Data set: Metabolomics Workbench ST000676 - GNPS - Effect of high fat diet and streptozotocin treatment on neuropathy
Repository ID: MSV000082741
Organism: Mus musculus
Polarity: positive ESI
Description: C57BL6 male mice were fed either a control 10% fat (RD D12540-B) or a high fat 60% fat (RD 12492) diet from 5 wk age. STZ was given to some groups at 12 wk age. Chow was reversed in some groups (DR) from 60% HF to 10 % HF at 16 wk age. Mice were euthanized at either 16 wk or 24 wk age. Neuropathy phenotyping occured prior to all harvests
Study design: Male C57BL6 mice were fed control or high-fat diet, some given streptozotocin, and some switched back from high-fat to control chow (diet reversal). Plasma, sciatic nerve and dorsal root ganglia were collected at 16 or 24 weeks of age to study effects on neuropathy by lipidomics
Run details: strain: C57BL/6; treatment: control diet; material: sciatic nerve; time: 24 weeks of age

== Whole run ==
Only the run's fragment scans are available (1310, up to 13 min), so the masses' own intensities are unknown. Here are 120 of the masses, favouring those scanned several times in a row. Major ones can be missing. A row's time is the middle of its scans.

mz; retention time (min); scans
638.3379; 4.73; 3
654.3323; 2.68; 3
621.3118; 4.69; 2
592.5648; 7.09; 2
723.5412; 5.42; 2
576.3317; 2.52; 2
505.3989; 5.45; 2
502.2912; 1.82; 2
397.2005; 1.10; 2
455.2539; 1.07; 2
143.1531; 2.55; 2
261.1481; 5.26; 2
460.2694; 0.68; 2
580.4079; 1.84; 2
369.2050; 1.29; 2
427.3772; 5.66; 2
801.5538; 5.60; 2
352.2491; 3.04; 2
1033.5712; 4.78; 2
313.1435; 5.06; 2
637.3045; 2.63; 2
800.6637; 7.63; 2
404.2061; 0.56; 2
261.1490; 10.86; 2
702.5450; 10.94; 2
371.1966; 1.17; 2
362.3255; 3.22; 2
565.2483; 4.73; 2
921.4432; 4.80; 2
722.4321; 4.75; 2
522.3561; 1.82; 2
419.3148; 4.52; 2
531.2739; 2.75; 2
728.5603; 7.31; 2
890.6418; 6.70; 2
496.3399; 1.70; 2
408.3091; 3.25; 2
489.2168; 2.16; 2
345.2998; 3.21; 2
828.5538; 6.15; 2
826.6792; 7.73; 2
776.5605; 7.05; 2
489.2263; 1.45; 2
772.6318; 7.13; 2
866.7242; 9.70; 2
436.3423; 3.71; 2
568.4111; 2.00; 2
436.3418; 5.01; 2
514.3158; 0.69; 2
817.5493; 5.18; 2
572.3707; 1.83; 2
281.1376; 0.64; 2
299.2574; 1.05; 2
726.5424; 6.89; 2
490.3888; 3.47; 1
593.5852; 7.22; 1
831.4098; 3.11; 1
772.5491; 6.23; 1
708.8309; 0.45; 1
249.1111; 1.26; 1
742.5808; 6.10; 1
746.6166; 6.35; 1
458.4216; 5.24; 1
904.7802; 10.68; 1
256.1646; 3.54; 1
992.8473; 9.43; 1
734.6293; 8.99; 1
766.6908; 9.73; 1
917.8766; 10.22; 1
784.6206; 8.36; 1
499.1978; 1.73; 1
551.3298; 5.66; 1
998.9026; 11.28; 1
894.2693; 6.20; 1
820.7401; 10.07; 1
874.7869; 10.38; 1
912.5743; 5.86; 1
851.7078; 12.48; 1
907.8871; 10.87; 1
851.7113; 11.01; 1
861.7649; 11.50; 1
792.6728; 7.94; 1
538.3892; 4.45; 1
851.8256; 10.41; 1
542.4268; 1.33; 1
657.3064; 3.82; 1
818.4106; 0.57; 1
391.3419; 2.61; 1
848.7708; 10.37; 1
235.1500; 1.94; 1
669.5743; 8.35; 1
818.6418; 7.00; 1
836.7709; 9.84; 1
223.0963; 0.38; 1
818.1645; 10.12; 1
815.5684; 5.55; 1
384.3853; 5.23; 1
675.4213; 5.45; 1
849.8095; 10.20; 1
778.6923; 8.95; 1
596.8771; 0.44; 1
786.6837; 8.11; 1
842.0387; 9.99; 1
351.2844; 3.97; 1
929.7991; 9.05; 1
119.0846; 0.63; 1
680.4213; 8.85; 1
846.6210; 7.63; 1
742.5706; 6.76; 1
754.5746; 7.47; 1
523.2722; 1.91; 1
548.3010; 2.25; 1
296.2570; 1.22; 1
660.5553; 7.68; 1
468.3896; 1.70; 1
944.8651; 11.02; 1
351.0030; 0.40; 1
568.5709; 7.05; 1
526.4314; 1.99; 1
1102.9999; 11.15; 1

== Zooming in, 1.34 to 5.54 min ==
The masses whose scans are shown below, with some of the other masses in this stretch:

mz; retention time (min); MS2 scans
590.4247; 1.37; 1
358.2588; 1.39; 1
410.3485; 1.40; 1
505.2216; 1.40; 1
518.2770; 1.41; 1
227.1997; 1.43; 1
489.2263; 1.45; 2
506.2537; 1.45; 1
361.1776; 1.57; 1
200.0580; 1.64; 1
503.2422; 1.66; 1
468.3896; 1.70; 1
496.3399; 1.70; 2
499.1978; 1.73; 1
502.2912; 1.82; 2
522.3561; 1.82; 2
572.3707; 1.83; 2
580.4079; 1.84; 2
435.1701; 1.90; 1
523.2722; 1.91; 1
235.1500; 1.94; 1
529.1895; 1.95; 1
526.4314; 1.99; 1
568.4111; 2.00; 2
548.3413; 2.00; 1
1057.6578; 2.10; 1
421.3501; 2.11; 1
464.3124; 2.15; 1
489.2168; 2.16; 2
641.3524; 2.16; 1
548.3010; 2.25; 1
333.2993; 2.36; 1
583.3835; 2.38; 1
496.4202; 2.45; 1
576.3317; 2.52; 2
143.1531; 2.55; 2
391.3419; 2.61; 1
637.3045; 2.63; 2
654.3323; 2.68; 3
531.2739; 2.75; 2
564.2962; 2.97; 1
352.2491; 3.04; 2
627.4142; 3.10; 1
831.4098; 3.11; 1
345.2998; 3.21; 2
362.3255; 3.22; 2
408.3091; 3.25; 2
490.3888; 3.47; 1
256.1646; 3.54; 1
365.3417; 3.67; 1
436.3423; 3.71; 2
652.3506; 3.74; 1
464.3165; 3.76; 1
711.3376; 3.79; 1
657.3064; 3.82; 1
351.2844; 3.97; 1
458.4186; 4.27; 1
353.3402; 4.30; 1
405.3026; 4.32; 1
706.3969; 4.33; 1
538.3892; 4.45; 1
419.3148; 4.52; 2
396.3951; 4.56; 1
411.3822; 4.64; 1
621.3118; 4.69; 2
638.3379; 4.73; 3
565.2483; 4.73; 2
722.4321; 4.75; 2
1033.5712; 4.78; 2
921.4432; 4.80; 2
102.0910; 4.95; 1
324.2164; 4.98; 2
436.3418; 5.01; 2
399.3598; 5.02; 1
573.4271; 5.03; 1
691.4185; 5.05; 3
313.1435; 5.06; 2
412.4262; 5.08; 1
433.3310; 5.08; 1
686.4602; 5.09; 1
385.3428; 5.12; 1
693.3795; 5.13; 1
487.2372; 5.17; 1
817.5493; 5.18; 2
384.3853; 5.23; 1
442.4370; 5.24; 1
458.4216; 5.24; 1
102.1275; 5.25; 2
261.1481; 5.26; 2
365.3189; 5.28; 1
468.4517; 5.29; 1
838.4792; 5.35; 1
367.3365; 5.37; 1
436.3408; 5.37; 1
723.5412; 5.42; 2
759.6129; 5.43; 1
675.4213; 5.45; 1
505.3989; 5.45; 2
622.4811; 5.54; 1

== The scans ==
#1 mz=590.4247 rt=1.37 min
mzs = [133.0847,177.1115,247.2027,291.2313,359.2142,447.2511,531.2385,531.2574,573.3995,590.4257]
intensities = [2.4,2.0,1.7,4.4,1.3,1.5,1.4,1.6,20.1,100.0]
[M+NH4]+ of C31H56O9; best candidate, uncertain: CCCCCCCCCc1ccc(OCCOCCOCCOCCOCCOCCOCCOCCO)cc1. This scan alone may not settle the call.
Structure candidates for C31H56O9 [M+NH4]+, most likely first:
  CCCCCCCCCc1ccc(OCCOCCOCCOCCOCCOCCOCCOCCO)cc1: 55%
  CCCCC(CCCC)c1ccc(OCCOCCOCCOCCOCCOCCOCCOCCO)cc1: 3%
  other: 42%

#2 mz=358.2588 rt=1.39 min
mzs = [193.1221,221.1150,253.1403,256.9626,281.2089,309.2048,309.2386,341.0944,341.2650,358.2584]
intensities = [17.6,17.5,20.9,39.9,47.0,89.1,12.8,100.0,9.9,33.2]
Tentative composition C19H36NO5+.

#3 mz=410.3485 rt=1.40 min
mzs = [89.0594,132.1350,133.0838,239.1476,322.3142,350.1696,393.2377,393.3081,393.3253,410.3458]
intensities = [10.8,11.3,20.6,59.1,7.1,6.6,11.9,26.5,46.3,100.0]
Composition C21H48NO6+; not identified further. This scan alone may not settle the call.

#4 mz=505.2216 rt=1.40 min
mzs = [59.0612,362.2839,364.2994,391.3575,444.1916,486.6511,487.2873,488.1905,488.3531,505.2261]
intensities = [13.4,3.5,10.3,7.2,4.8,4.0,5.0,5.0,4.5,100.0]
Precursor loses NH3 to 488.1905. Low-mass fragments fit 59.0612 C2H7N2+.

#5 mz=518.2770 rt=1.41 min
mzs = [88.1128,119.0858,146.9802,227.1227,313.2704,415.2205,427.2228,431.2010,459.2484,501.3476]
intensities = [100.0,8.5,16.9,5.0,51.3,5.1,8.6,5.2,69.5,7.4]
Low-mass fragments fit 119.0858 C9H11+, 88.1128 C5H14N+.

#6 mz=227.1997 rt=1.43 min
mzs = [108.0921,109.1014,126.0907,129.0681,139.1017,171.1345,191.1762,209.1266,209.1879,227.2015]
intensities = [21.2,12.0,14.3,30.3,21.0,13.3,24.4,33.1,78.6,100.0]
Precursor loses H2O to 209.1879. Tentative composition C14H27O2+.

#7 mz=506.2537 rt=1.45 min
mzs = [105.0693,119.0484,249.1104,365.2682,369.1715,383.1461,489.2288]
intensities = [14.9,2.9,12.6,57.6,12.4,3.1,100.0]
Tentative composition C30H36NO6+.

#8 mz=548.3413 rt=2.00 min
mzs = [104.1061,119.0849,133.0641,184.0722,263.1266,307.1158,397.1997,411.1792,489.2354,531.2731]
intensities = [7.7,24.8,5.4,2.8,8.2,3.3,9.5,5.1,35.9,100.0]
Low-mass fragments fit 119.0849 C9H11+, 104.1061 C5H14NO+.

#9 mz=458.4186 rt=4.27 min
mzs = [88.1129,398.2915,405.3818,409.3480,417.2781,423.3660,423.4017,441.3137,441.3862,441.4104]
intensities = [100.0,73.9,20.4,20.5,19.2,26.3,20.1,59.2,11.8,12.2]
Low-mass fragments fit 88.1129 C5H14N+.

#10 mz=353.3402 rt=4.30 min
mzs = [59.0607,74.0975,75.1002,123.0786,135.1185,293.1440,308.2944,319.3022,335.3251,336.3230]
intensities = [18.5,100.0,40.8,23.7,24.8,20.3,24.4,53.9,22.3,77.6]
Low-mass fragments fit 59.0607 C2H7N2+.

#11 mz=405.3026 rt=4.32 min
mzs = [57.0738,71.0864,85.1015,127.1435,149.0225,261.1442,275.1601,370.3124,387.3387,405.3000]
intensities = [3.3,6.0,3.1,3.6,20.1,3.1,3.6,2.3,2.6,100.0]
C25H41O4+; most likely C25H40O4 as [M+H]+. No structure assigned. This scan alone may not settle the call.
Structure candidates for C25H40O4 [M+H]+, most likely first:
  2-O-(6-methylheptyl) 1-O-nonyl benzene-1,2-dicarboxylate, CCCCCCCCCOC(=O)c1ccccc1C(=O)OCCCCCC(C)C: 7%
  CC(C)CCCCCCOC(=O)c1ccccc1C(=O)OCCCCCC(C)C: 6%
  2-O-nonyl 1-O-octyl benzene-1,2-dicarboxylate, CCCCCCCCCOC(=O)c1ccccc1C(=O)OCCCCCCCC: 3%
  2-(14-methylhexadecoxycarbonyl)benzoic acid, CCC(C)CCCCCCCCCCCCCOC(=O)c1ccccc1C(=O)O: 3%
  other: 81%

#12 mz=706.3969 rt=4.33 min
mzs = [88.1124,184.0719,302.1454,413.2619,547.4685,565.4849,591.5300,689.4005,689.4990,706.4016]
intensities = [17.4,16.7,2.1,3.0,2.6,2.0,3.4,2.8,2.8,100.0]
Low-mass fragments fit 88.1124 C5H14N+. Tentative formulas, best first: C41H56NO9+, score 0.12.

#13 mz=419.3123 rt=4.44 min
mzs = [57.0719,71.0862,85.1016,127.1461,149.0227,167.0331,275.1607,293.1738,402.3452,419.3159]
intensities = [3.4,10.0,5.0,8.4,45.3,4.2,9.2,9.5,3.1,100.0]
Low-mass fragments fit 85.1016 C6H13+, 71.0862 C5H11+.

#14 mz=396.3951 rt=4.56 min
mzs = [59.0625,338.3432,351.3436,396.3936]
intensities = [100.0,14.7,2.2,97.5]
Tentative composition C24H50N3O+. This ion alone may not settle the call.

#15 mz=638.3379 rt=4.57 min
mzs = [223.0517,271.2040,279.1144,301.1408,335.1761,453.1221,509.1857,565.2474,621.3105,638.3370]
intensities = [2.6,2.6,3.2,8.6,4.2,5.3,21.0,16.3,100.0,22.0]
Precursor loses NH3 to 621.3105. Tentative composition C33H54NO7P2+.
Structure candidates for C33H50O7P2 [M+NH4]+, most likely first:
  CC(C)(C)c1ccc(OP2OCC3(CO2)COP(=O)(Oc2ccc(C(C)(C)C)cc2C(C)(C)C)OC3)c(C(C)(C)C)c1: 39%
  other: 61%

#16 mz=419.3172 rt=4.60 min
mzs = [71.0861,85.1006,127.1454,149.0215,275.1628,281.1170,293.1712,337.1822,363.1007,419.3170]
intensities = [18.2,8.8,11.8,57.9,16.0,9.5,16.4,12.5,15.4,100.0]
Composition C26H43O4+; not identified further. This scan alone may not settle the call.

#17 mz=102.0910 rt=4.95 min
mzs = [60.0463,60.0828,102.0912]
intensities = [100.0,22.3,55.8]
Tentative composition C5H12NO+.

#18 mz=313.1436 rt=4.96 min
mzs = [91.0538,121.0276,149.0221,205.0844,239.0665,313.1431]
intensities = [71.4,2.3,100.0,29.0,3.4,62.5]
[M+H]+ of C19H20O4; probably Benzyl butyl phthalate, CCCCOC(=O)c1ccccc1C(=O)OCc1ccccc1 or a near isomer.

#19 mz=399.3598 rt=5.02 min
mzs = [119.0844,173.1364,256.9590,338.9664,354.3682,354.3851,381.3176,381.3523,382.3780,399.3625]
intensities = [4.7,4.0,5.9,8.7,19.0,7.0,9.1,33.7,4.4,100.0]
Tentative composition C28H47O+. This scan alone may not settle the call.

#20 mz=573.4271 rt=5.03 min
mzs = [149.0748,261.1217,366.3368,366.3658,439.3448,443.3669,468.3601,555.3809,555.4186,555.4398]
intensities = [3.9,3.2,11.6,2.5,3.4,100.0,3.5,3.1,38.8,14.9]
C31H61N2O5S+; most likely C31H60N2O5S as [M+H]+. No structure assigned. Likely class: Fatty Acyls. This scan alone may not settle the call.
Structure candidates for C31H60N2O5S [M+H]+, most likely first:
  CCCCCCCCCCCCCCCCCCCC(=O)SCCNC(=O)CCNC(=O)C(O)C(C)(C)CO (in silico): 17%
  other: 83%

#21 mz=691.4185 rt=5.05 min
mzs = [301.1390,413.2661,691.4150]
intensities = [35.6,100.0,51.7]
Composition C40H60NaO8+; not identified further. This scan alone may not settle the call.

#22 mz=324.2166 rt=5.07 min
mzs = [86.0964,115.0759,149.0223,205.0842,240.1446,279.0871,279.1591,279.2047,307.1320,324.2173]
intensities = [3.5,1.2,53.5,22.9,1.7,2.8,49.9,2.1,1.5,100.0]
Composition C18H30NO4+; not identified further. This scan alone may not settle the call.

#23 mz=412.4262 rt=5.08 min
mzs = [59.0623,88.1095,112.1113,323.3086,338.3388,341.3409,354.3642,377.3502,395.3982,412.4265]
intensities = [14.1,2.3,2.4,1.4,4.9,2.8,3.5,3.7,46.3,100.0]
Precursor loses NH3 to 395.3982. Low-mass fragments fit 112.1113 C7H14N+.

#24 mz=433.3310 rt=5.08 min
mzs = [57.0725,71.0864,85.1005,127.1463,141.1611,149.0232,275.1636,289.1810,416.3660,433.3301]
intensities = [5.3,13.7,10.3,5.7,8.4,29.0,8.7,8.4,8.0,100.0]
C27H45O4+; most likely C27H44O4 as [M+H]+. No structure assigned. Likely class: Benzene and substituted derivatives. This scan alone may not settle the call.
Structure candidates for C27H44O4 [M+H]+, most likely first:
  2-O-decyl 1-O-nonyl benzene-1,2-dicarboxylate, CCCCCCCCCCOC(=O)c1ccccc1C(=O)OCCCCCCCCC: 13%
  other: 87%

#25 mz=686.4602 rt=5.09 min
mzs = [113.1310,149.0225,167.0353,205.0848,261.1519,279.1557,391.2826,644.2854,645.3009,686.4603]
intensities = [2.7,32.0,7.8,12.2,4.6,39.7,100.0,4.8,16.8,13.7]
Tentative composition C40H64NO8+. This ion alone may not settle the call.

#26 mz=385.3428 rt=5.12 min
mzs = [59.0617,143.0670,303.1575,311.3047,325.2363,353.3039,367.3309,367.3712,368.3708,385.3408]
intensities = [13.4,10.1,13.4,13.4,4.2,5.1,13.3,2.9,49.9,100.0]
Precursor loses H2O to 367.3309. Tentative composition C22H45N2O3+. The call may need more than this one scan.

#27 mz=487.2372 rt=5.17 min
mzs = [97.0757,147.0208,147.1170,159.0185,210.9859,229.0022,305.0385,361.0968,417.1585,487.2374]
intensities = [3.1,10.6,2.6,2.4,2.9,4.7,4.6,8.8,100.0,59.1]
C24H41O6P2+; most likely C24H40O6P2 as [M+H]+. No structure assigned.
Structure candidates for C24H40O6P2 [M+H]+, most likely first:
  CC(C)(C)COP1OCC2(CO1)COP(Oc1ccc(C(C)(C)C)cc1C(C)(C)C)OC2 (in silico): 20%
  other: 80%

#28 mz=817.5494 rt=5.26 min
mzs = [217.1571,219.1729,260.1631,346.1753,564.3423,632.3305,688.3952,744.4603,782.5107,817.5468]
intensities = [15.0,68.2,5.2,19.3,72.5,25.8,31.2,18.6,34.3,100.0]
Precursor loses H2O + NH3 to 782.5107. C48H73N4O7+; most likely C48H69N3O7 as [M+NH4]+. No structure assigned.
Structure candidates for C48H69N3O7 [M+NH4]+, most likely first:
  CC(C)(C)c1cc(Cn2c(=O)n(Cc3cc(C(C)(C)C)c(O)c(C(C)(C)C)c3)c(=O)n(C(O)c3cc(C(C)(C)C)c(O)c(C(C)(C)C)c3)c2=O)cc(C(C)(C)C)c1O (in silico): 12%
  CC(C)(C)c1cc(Cn2c(=O)n(Cc3cc(C(C)(C)C)c(O)c(C(C)(C)C)c3)c(=O)n(Cc3cc(C(C)(C)C)c(O)c(C(C)(C)CO)c3)c2=O)cc(C(C)(C)C)c1O (in silico): 4%
  other: 84%

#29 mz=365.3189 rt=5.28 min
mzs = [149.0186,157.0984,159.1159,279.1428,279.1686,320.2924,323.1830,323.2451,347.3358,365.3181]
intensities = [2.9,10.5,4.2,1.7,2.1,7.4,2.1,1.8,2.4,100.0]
Low-mass fragments fit 159.1159 C12H15+.

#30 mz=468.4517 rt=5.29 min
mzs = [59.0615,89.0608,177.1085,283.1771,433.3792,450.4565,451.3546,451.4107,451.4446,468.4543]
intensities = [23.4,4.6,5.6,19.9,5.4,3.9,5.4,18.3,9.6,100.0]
Not annotated.

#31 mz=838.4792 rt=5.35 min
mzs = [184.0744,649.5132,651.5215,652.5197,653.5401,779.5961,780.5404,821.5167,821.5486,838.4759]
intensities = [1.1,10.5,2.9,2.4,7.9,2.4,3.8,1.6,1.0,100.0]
Tentative composition C48H69KN3O7+. This ion alone may not settle the call.

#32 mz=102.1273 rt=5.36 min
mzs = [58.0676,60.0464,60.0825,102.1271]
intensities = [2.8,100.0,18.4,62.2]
Tentative composition C6H16N+.

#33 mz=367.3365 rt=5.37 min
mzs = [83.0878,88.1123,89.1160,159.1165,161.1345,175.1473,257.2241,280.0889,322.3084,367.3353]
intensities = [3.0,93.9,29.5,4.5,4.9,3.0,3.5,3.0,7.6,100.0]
Tentative composition C27H43+. This ion alone may not settle the call.

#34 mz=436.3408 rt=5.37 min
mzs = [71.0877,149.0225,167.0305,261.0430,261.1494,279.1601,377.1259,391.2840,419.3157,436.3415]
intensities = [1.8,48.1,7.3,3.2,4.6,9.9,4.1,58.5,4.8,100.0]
[M+NH4]+ of C26H42O4; a weak lead is Diisononyl phthalate, CC(C)CCCCCCOC(=O)c1ccccc1C(=O)OCCCCCCC(C)C or something close to it. This scan alone may not settle the call.
Structure candidates for C26H42O4 [M+NH4]+, most likely first:
  Diisononyl phthalate, CC(C)CCCCCCOC(=O)c1ccccc1C(=O)OCCCCCCC(C)C: 23%
  Dinonyl phthalate, CCCCCCCCCOC(=O)c1ccccc1C(=O)OCCCCCCCCC: 5%
  Octyl decyl phthalate, CCCCCCCCCCOC(=O)c1ccccc1C(=O)OCCCCCCCC: 5%
  bis(2-ethylheptyl) benzene-1,2-dicarboxylate, CCCCCC(CC)COC(=O)c1ccccc1C(=O)OCC(CC)CCCCC: 3%
  2-octadecoxycarbonylbenzoic acid, CCCCCCCCCCCCCCCCCCOC(=O)c1ccccc1C(=O)O: 3%
  other: 61%

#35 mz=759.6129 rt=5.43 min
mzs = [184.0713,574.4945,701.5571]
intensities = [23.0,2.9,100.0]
Tentative composition C44H85N2NaO4P+. This scan alone may not settle the call.

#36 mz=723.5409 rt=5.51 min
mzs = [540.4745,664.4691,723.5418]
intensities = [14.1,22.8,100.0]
A weak lead: SM 34:2;O2, C39H77N2O6P, [M+Na]+.

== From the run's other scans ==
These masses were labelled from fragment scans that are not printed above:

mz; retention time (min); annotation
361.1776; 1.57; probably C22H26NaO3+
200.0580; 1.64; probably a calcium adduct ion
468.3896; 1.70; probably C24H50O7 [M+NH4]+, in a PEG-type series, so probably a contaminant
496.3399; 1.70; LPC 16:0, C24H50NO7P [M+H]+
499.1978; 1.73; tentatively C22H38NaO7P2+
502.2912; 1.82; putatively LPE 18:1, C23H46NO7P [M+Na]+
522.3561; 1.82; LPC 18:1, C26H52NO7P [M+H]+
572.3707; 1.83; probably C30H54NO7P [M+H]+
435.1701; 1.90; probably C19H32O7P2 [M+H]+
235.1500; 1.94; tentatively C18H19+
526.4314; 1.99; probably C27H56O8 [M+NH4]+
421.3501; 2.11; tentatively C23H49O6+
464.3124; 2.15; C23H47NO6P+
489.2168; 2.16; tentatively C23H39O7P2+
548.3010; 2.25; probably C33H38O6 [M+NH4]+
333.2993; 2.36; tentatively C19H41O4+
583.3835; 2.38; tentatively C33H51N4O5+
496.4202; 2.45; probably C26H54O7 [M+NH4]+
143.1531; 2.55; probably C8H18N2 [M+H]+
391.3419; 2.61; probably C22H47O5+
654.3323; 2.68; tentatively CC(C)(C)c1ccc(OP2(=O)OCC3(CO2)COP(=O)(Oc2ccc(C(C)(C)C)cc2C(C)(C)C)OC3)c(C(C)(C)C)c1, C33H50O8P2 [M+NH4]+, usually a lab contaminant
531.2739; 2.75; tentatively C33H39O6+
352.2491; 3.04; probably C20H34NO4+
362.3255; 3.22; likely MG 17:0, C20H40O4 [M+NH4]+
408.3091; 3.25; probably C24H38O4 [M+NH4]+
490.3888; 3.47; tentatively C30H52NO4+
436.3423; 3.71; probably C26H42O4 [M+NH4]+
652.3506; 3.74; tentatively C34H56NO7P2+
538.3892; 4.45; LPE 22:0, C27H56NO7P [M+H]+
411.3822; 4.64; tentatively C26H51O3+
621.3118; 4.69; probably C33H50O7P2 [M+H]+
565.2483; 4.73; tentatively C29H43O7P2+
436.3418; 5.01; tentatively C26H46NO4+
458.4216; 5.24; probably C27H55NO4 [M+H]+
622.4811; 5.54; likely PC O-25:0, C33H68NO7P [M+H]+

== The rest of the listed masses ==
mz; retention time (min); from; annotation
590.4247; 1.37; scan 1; tentatively CCCCCCCCCc1ccc(OCCOCCOCCOCCOCCOCCOCCOCCO)cc1, C31H56O9 [M+NH4]+, usually a lab contaminant
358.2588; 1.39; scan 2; tentatively C19H36NO5+
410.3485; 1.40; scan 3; probably C21H48NO6+
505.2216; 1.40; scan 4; unknown
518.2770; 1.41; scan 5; unknown
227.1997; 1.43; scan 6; tentatively C14H27O2+
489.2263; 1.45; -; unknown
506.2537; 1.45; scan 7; tentatively C30H36NO6+
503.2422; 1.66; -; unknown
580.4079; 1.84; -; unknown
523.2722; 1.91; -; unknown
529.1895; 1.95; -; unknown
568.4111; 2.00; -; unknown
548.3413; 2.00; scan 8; unknown
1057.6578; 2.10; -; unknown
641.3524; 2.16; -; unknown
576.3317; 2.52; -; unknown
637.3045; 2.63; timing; probably [M+H]+ of the molecule that gives 654.3323 (C33H50O8P2), usually a lab contaminant
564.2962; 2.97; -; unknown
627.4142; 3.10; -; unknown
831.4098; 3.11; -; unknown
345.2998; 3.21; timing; probably [M+H]+ of the molecule that gives 362.3255 (likely MG 17:0)
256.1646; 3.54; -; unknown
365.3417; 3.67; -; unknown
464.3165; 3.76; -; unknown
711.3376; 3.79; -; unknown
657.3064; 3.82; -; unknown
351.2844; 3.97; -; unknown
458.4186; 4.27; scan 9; unknown
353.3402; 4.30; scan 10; unknown
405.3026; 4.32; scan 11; probably C25H40O4 [M+H]+
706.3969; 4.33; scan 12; unknown
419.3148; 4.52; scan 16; probably C26H43O4+
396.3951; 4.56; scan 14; tentatively C24H50N3O+
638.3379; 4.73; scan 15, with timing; probably [M+NH4]+ of the molecule that gives 621.3118 (C33H50O7P2)
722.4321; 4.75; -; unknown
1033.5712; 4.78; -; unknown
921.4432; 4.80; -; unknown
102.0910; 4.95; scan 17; tentatively C5H12NO+
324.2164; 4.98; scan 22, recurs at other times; probably C18H30NO4+ (perhaps background, or a peak's tail)
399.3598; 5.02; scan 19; tentatively C28H47O+
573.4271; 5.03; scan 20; probably C31H60N2O5S [M+H]+
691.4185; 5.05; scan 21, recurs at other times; probably C40H60NaO8+ (perhaps background, or a peak's tail)
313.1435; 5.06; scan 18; likely Benzyl butyl phthalate or an isomer, C19H20O4 [M+H]+, usually a lab contaminant
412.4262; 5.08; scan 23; unknown
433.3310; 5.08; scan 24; probably C27H44O4 [M+H]+
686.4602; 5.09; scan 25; tentatively C40H64NO8+
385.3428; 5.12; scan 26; tentatively C22H45N2O3+
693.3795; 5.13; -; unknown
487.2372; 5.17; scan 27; probably C24H40O6P2 [M+H]+
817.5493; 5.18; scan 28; probably C48H69N3O7 [M+NH4]+
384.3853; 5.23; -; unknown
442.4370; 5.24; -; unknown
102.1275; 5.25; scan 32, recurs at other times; tentatively C6H16N+ (perhaps background, or a peak's tail)
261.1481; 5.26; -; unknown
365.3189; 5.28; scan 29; unknown
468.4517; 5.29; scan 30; unknown
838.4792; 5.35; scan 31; tentatively C48H69KN3O7+
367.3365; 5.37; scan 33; tentatively C27H43+
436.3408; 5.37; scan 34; tentatively Diisononyl phthalate or an isomer, C26H42O4 [M+NH4]+, usually a lab contaminant
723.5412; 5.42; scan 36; tentatively SM 34:2;O2, C39H77N2O6P [M+Na]+
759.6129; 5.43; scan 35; tentatively C44H85N2NaO4P+
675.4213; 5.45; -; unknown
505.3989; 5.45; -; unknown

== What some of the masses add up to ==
- At 2.68 min, 2 masses probably come from one molecule, tentatively CC(C)(C)c1ccc(OP2(=O)OCC3(CO2)COP(=O)(Oc2ccc(C(C)(C)C)cc2C(C)(C)C)OC3)c(C(C)(C)C)c1 (C33H50O8P2), usually a lab contaminant: 654.3323 [M+NH4]+ and 637.3045 [M+H]+.
- At 3.22 min, 2 masses probably come from one molecule, likely MG 17:0 (C20H40O4): 362.3255 [M+NH4]+ and 345.2998 [M+H]+.
- At 4.69 min, 2 masses probably come from one molecule, C33H50O7P2: 621.3118 [M+H]+ and 638.3379 [M+NH4]+.